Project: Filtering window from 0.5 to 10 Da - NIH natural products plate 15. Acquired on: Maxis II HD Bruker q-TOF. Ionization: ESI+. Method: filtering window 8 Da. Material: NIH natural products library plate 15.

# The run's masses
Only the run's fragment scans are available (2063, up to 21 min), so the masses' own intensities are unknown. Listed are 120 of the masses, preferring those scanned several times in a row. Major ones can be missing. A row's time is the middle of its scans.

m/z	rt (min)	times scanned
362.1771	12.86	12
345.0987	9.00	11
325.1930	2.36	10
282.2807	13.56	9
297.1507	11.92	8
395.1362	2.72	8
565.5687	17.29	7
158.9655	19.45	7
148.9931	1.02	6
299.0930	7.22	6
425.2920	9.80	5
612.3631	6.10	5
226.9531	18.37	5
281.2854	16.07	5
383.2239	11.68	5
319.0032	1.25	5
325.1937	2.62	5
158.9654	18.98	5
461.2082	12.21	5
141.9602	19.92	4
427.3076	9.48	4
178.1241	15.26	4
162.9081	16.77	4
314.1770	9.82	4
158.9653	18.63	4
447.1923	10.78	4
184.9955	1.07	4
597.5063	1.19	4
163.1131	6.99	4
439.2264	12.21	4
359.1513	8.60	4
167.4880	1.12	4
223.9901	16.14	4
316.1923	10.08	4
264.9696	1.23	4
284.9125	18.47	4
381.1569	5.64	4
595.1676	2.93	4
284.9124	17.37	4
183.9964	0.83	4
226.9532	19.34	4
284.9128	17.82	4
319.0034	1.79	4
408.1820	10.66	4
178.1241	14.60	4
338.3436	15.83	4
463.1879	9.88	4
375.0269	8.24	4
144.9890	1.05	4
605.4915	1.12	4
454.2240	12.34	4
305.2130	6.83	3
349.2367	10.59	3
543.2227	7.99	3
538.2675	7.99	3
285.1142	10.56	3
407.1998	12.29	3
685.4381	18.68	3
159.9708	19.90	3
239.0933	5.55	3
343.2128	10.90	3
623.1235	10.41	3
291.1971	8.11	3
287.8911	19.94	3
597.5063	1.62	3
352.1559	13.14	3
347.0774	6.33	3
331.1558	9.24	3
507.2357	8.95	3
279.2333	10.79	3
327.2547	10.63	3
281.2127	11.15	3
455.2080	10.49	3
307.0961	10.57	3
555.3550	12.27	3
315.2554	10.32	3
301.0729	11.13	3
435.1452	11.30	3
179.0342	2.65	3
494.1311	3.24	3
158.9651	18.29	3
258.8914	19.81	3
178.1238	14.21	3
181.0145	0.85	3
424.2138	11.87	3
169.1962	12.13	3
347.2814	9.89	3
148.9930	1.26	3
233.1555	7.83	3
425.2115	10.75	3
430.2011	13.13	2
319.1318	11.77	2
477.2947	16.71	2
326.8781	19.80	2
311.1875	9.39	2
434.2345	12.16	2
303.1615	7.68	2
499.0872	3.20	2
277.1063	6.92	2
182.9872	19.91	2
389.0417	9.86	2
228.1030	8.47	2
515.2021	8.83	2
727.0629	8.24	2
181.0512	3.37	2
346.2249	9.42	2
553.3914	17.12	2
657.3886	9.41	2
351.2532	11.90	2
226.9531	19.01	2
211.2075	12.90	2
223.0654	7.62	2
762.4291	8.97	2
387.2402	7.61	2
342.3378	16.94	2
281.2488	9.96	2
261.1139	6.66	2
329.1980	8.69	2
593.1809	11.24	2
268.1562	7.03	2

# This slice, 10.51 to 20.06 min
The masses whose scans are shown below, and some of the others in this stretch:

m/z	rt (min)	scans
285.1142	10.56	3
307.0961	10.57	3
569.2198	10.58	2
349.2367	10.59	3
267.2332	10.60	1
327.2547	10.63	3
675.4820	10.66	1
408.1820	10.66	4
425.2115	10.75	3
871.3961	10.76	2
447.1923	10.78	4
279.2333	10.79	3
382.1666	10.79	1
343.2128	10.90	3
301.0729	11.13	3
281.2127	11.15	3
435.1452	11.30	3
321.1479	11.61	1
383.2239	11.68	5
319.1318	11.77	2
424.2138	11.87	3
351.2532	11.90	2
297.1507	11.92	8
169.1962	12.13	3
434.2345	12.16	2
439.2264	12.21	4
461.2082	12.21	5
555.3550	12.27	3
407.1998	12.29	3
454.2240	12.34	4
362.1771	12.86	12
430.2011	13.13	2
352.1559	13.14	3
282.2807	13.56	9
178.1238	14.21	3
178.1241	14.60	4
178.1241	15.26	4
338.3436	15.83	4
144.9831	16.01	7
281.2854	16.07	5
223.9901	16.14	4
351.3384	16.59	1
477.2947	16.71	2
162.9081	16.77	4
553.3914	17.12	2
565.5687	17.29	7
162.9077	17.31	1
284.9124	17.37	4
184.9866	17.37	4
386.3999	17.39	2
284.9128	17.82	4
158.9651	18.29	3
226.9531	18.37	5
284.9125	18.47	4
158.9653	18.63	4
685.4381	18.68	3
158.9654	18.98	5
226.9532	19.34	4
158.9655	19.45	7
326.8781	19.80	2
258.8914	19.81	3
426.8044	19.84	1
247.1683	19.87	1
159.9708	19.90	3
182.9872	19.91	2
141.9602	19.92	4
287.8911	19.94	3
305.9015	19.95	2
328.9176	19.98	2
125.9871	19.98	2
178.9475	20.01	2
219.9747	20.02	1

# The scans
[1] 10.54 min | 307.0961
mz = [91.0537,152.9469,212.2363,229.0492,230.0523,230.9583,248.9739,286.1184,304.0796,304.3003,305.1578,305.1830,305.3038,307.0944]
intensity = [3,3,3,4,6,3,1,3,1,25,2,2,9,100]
Ion formula probably C17H16NaO4+. This scan alone may not settle the call.

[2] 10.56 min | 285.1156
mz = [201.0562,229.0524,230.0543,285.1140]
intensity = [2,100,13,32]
Ion formula probably C17H17O4+. This scan alone may not settle the call. Much of the strong signal is not assigned to this ion.

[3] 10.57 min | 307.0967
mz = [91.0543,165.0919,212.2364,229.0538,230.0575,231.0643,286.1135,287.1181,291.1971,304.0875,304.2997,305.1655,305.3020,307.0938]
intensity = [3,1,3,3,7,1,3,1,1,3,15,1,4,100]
Ion formula probably C17H16NaO4+. This scan alone may not settle the call.

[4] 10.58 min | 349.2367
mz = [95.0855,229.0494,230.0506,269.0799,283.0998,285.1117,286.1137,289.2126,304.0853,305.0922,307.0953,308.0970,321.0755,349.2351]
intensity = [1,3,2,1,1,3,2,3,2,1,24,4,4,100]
The ion is C19H34NaO4+. Another ion of the same compound would help confirm this.

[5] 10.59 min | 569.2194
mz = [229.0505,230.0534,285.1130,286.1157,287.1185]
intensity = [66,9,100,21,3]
The ion is C34H33O8+.
Fragment ions: 229.0505: C13H9O4+; 285.1130: C17H17O4+

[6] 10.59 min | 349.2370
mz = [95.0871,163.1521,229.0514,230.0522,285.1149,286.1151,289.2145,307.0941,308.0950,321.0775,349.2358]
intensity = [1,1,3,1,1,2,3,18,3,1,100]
The ion is C19H34NaO4+. Another ion of the same compound would help confirm this.

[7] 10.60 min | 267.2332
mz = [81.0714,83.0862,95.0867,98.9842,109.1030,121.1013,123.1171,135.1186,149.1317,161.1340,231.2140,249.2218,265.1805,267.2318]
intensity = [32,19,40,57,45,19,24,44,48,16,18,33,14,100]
Ion formula probably C17H31O2+. This scan alone may not settle the call.

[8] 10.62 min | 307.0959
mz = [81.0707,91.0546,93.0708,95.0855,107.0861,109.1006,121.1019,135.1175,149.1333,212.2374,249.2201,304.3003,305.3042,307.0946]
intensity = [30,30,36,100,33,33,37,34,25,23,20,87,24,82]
Likely formula C17H16O4 ([M+Na]+, ion C17H16NaO4+).

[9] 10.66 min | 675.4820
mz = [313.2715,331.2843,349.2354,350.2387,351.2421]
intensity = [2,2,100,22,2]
Ion formula probably C38H68NaO8+.
Fragment ions: 349.2354: C19H34NaO4+

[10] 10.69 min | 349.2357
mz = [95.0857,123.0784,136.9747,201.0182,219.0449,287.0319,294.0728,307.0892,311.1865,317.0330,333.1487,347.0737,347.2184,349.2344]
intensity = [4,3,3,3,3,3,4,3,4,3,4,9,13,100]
The ion is C19H34NaO4+. Another ion of the same compound would help confirm this.

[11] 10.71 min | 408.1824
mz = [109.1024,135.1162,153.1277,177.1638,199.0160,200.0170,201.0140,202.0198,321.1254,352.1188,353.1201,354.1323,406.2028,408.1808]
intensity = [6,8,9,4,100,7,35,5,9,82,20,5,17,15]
Losses from the precursor: C4H8 to 352.1188. Fragments with one fitting formula: 109.1024 C8H13+.

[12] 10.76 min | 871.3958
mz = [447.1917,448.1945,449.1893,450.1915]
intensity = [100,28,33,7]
Ion formula probably C46H66Cl2NaO10+.

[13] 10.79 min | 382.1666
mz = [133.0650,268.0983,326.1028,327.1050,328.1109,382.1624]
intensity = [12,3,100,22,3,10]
Ion formula probably C22H24NO5+.
Fragment ions: 133.0650: C9H9O+; 326.1028: C18H16NO5+; 382.1624: C22H24NO5+ (precursor)

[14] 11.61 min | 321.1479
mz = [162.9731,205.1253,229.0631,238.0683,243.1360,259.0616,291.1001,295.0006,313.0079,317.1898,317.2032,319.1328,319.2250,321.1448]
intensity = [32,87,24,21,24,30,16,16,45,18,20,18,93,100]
The ion is C19H22NaO3+. Another ion of the same compound would help confirm this. Much of the strong signal is not assigned to this ion.

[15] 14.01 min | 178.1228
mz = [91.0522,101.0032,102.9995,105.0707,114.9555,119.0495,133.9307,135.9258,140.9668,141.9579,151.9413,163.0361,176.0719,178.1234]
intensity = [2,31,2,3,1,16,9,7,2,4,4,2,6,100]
Ion formula probably C11H16NO+. This scan alone may not settle the call.

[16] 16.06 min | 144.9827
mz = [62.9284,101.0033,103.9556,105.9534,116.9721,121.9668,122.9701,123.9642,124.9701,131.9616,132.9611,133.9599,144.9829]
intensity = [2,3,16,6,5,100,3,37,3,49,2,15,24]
Reads as inorganic or metal-containing ion.

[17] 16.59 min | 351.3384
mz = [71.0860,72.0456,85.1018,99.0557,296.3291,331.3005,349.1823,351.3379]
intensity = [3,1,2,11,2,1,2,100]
Ranked ion formulas (unconfirmed): C22H43N2O+ 0.63. The first would be C22H42N2O as [M+H]+. If C22H43N2O+: assigned product ions: 99.0557 C4H7N2O+, 85.1018 C6H13+, 71.0860 C5H11+.

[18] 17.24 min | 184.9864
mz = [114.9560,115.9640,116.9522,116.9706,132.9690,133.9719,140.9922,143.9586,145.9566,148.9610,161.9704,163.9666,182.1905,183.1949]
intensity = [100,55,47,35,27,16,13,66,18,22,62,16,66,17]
Reads as inorganic or metal-containing ion.

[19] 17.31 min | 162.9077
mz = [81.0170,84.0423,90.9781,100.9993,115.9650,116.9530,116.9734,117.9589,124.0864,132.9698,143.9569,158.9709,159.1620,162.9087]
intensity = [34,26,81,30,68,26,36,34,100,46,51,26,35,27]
Unassigned.

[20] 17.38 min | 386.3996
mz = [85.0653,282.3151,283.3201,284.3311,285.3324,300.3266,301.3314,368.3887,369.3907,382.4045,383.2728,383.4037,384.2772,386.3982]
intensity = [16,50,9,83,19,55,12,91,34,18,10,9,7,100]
Ion formula probably C24H52NO2+.
Fragment ions: 85.0653: C5H9O+; 282.3151: C19H40N+; 284.3311: C19H42N+; 300.3266: C19H42NO+; 368.3887: C24H50NO+; 386.3982: C24H52NO2+ (precursor)

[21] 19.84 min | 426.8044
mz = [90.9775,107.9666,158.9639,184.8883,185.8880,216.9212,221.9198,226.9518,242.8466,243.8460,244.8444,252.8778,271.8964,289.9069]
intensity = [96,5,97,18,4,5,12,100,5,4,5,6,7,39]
Reads as inorganic or metal-containing ion.

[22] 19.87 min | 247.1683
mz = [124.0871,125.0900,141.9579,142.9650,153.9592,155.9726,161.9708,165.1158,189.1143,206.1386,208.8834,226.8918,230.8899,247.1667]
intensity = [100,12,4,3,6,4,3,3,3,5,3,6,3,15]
Ion formula probably C12H19N6+. This spectrum alone may not be enough to confirm it.
Fragment ions: 124.0871: C6H10N3+; 247.1667: C12H19N6+ (precursor)

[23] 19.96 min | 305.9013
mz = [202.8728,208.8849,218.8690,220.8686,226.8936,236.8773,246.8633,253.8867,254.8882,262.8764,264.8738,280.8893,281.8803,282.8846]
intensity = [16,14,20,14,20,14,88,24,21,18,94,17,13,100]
Reads as inorganic or metal-containing ion.

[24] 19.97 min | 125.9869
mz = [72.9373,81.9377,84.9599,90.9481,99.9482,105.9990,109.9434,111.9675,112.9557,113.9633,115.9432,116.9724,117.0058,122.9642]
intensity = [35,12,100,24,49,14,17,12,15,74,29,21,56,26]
Reads as inorganic or metal-containing ion.

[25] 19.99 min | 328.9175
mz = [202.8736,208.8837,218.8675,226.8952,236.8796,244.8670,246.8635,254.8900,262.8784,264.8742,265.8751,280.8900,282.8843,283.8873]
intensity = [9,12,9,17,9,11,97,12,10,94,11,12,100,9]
Reads as inorganic or metal-containing ion.

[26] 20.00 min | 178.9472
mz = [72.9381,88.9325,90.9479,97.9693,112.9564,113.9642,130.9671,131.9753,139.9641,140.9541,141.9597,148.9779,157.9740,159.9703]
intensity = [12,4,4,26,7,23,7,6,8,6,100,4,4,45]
Reads as inorganic or metal-containing ion.

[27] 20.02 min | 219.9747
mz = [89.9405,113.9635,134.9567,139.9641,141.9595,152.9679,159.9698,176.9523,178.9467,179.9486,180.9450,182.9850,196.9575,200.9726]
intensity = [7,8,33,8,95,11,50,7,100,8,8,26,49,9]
Reads as inorganic or metal-containing ion.

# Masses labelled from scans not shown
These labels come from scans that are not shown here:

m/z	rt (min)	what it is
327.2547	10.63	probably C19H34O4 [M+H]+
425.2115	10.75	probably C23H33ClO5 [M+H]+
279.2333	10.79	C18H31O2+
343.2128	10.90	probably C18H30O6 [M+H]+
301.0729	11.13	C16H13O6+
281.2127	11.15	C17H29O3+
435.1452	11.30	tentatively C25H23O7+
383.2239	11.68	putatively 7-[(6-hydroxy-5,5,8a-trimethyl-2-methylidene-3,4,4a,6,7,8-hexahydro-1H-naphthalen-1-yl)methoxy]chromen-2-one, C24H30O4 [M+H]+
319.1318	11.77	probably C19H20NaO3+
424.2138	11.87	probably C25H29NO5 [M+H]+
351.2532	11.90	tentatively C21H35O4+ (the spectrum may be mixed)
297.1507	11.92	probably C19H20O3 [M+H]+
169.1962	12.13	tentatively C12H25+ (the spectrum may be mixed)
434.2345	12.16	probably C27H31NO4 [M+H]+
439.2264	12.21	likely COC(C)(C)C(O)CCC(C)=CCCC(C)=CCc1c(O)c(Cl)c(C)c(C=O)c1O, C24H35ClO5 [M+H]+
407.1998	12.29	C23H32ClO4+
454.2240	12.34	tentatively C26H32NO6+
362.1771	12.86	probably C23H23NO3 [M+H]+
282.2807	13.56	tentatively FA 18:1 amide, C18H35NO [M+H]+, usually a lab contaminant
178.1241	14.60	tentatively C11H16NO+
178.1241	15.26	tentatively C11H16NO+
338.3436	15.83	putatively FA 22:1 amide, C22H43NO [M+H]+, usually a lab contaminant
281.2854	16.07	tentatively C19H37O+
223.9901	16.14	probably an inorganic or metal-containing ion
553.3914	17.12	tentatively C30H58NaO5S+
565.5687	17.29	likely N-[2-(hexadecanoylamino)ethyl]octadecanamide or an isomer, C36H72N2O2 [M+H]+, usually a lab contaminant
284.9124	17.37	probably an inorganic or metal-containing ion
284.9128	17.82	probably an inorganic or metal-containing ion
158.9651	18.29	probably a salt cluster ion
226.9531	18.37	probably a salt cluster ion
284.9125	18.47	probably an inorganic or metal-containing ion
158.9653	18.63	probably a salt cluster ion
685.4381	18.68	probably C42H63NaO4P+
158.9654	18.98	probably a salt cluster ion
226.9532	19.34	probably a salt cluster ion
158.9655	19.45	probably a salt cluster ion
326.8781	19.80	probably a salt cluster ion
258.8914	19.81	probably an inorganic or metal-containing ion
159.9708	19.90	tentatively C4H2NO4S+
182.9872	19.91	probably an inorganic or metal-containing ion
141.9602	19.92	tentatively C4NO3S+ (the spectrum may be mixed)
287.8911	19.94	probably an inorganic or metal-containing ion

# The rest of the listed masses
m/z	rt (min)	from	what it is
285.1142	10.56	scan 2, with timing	probably [M+H]+ of the molecule that gives 307.0961 (C17H16O4)
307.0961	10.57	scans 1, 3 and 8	probably C17H16O4 [M+Na]+
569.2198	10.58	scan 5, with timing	probably [2M+H]+ of the molecule that gives 307.0961 (C17H16O4)
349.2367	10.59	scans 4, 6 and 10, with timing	probably [M+Na]+ of the molecule that gives 327.2547 (C19H34O4)
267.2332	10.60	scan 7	tentatively C17H31O2+
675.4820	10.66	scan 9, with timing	probably [2M+Na]+ of the molecule that gives 327.2547 (C19H34O4)
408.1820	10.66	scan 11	unassigned
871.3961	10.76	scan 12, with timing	probably [2M+Na]+ of the molecule that gives 425.2115 (C23H33ClO5)
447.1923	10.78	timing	probably [M+Na]+ of the molecule that gives 425.2115 (C23H33ClO5)
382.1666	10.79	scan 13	tentatively C22H24NO5+
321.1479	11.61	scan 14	probably C19H22NaO3+ (the spectrum may be mixed)
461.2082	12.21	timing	probably [M+Na]+ of the molecule that gives 439.2264 (C24H35ClO5)
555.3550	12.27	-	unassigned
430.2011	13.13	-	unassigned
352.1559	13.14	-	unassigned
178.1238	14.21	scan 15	tentatively C11H16NO+
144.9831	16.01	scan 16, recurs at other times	probably an inorganic or metal-containing ion (perhaps background, or a peak's tail)
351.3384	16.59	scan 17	unassigned
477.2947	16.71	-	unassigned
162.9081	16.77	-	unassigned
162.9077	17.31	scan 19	unassigned
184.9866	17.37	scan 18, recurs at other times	probably an inorganic or metal-containing ion (perhaps background, or a peak's tail)
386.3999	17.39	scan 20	tentatively C24H52NO2+
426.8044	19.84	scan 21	probably an inorganic or metal-containing ion
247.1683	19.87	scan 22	tentatively C12H19N6+
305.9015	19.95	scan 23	probably an inorganic or metal-containing ion
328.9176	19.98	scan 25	probably an inorganic or metal-containing ion
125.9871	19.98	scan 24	probably an inorganic or metal-containing ion
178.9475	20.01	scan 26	probably an inorganic or metal-containing ion
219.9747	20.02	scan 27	probably an inorganic or metal-containing ion

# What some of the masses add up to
- At 10.57 min, 3 masses probably come from one molecule, C17H16O4: 307.0961 [M+Na]+, 285.1142 [M+H]+ and 569.2198 [2M+H]+.
- At 10.63 min, 3 masses probably come from one molecule, C19H34O4: 327.2547 [M+H]+, 349.2367 [M+Na]+ and 675.4820 [2M+Na]+.
- At 10.75 min, 3 masses probably come from one molecule, C23H33ClO5: 425.2115 [M+H]+, 447.1923 [M+Na]+ and 871.3961 [2M+Na]+.
- At 12.21 min, 2 masses probably come from one molecule, likely COC(C)(C)C(O)CCC(C)=CCCC(C)=CCc1c(O)c(Cl)c(C)c(C=O)c1O (C24H35ClO5): 439.2264 [M+H]+ and 461.2082 [M+Na]+.